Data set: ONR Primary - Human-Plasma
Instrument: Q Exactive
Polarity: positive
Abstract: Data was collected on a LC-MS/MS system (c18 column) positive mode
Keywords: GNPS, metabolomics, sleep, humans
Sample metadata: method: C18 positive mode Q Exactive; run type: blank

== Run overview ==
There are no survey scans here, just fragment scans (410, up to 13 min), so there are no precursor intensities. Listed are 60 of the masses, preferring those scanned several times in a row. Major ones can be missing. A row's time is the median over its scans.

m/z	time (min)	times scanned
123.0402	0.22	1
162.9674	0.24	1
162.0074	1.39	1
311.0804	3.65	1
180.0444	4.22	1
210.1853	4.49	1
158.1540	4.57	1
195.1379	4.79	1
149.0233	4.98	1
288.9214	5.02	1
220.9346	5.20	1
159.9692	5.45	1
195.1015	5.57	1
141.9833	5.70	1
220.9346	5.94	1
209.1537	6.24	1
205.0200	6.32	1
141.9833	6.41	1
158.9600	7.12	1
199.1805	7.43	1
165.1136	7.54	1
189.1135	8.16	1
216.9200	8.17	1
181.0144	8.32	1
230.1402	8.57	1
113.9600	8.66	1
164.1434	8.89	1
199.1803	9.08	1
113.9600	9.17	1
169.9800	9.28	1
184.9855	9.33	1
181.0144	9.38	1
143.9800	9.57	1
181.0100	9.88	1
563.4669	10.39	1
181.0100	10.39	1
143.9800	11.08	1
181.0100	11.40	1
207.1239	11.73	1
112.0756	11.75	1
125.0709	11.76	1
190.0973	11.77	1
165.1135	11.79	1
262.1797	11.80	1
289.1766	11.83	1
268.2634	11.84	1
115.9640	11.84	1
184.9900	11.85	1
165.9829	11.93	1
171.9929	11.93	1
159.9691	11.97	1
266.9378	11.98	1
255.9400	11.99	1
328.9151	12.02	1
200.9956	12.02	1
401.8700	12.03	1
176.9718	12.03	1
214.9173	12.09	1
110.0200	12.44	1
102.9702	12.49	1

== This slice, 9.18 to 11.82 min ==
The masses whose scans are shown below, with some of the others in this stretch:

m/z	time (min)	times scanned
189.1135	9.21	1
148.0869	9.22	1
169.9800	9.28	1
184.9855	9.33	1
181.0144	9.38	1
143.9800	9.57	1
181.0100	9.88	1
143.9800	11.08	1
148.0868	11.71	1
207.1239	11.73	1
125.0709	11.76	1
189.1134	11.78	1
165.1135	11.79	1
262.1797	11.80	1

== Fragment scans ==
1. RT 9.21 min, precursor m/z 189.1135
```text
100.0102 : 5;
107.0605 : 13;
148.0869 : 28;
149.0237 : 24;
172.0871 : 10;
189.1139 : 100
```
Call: The ion is C10H13N4+. (p = 1.00).
Assigned peaks:
  107.0605: C6H7N2+ (C4H6N2 lost)
  148.0869: C8H10N3+ (C2H3N lost)
  172.0871: C10H10N3+ (NH3 lost)
  189.1139: C10H13N4+ precursor

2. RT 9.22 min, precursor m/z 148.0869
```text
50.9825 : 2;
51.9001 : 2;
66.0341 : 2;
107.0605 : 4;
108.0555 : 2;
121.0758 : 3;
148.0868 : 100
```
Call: The ion is C8H10N3+. (p = 1.00).
Assigned peaks:
  66.0341: C4H4N+ (C4H6N2 lost)
  107.0605: C6H7N2+ (C2H3N lost)
  108.0555: C5H6N3+ (C3H4 lost)
  121.0758: C7H9N2+ (HCN lost)
  148.0868: C8H10N3+ precursor

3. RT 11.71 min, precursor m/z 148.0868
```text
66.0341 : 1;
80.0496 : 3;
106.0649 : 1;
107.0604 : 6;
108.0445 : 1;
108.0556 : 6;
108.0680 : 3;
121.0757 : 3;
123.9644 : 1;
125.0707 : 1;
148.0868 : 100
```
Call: The ion is C8H10N3+. Possibly formed in the source. (p = 1.00).
Assigned peaks:
  66.0341: C4H4N+ (C4H6N2 lost)
  80.0496: C5H6N+ (C3H4N2 lost)
  106.0649: C7H8N+ (CH2N2 lost)
  107.0604: C6H7N2+ (C2H3N lost)
  108.0556: C5H6N3+ (C3H4 lost)
  108.0680: C6H8N2+•
  121.0757: C7H9N2+ (HCN lost)
  148.0868: C8H10N3+ precursor

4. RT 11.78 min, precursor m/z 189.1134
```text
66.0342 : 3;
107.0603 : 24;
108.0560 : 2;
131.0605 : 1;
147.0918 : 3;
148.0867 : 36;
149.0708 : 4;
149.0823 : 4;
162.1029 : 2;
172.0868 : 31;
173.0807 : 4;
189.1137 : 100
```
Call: The ion is C10H13N4+. (p = 1.00).
Assigned peaks:
  66.0342: C4H4N+
  107.0603: C6H7N2+ (C4H6N2 lost)
  108.0560: C5H6N3+ (C5H7N lost)
  131.0605: C8H7N2+ (C2H6N2 lost)
  147.0918: C9H11N2+ (CH2N2 lost)
  148.0867: C8H10N3+ (C2H3N lost)
  149.0823: C7H9N4+ (C3H4 lost)
  162.1029: C9H12N3+ (HCN lost)
  172.0868: C10H10N3+ (NH3 lost)
  189.1137: C10H13N4+ precursor

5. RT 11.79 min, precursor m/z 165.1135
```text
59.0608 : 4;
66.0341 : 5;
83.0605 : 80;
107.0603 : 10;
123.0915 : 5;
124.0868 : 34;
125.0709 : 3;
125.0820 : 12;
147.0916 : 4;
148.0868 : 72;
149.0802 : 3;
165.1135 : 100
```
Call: The ion is C8H13N4+. (p = 1.00).
Assigned peaks:
  59.0608: C2H7N2+
  66.0341: C4H4N+ (C4H9N3 lost)
  83.0605: C4H7N2+ (C4H6N2 lost)
  107.0603: C6H7N2+ (C2H6N2 lost)
  123.0915: C7H11N2+ (CH2N2 lost)
  124.0868: C6H10N3+ (C2H3N lost)
  125.0820: C5H9N4+ (C3H4 lost)
  148.0868: C8H10N3+ (NH3 lost)
  165.1135: C8H13N4+ precursor

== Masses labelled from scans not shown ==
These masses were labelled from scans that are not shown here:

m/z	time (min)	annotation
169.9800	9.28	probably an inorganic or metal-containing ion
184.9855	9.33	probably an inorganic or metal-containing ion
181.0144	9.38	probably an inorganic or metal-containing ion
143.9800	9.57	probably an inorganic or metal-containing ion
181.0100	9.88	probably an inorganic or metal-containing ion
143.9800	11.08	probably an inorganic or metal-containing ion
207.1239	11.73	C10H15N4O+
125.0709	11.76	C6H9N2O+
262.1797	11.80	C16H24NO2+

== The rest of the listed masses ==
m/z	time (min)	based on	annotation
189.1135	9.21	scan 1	C10H13N4+
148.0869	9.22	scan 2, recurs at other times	C8H10N3+ (perhaps background, or a peak's tail)
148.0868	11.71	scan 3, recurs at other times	C8H10N3+ (perhaps background, or a peak's tail)
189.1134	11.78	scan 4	C10H13N4+
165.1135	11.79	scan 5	C8H13N4+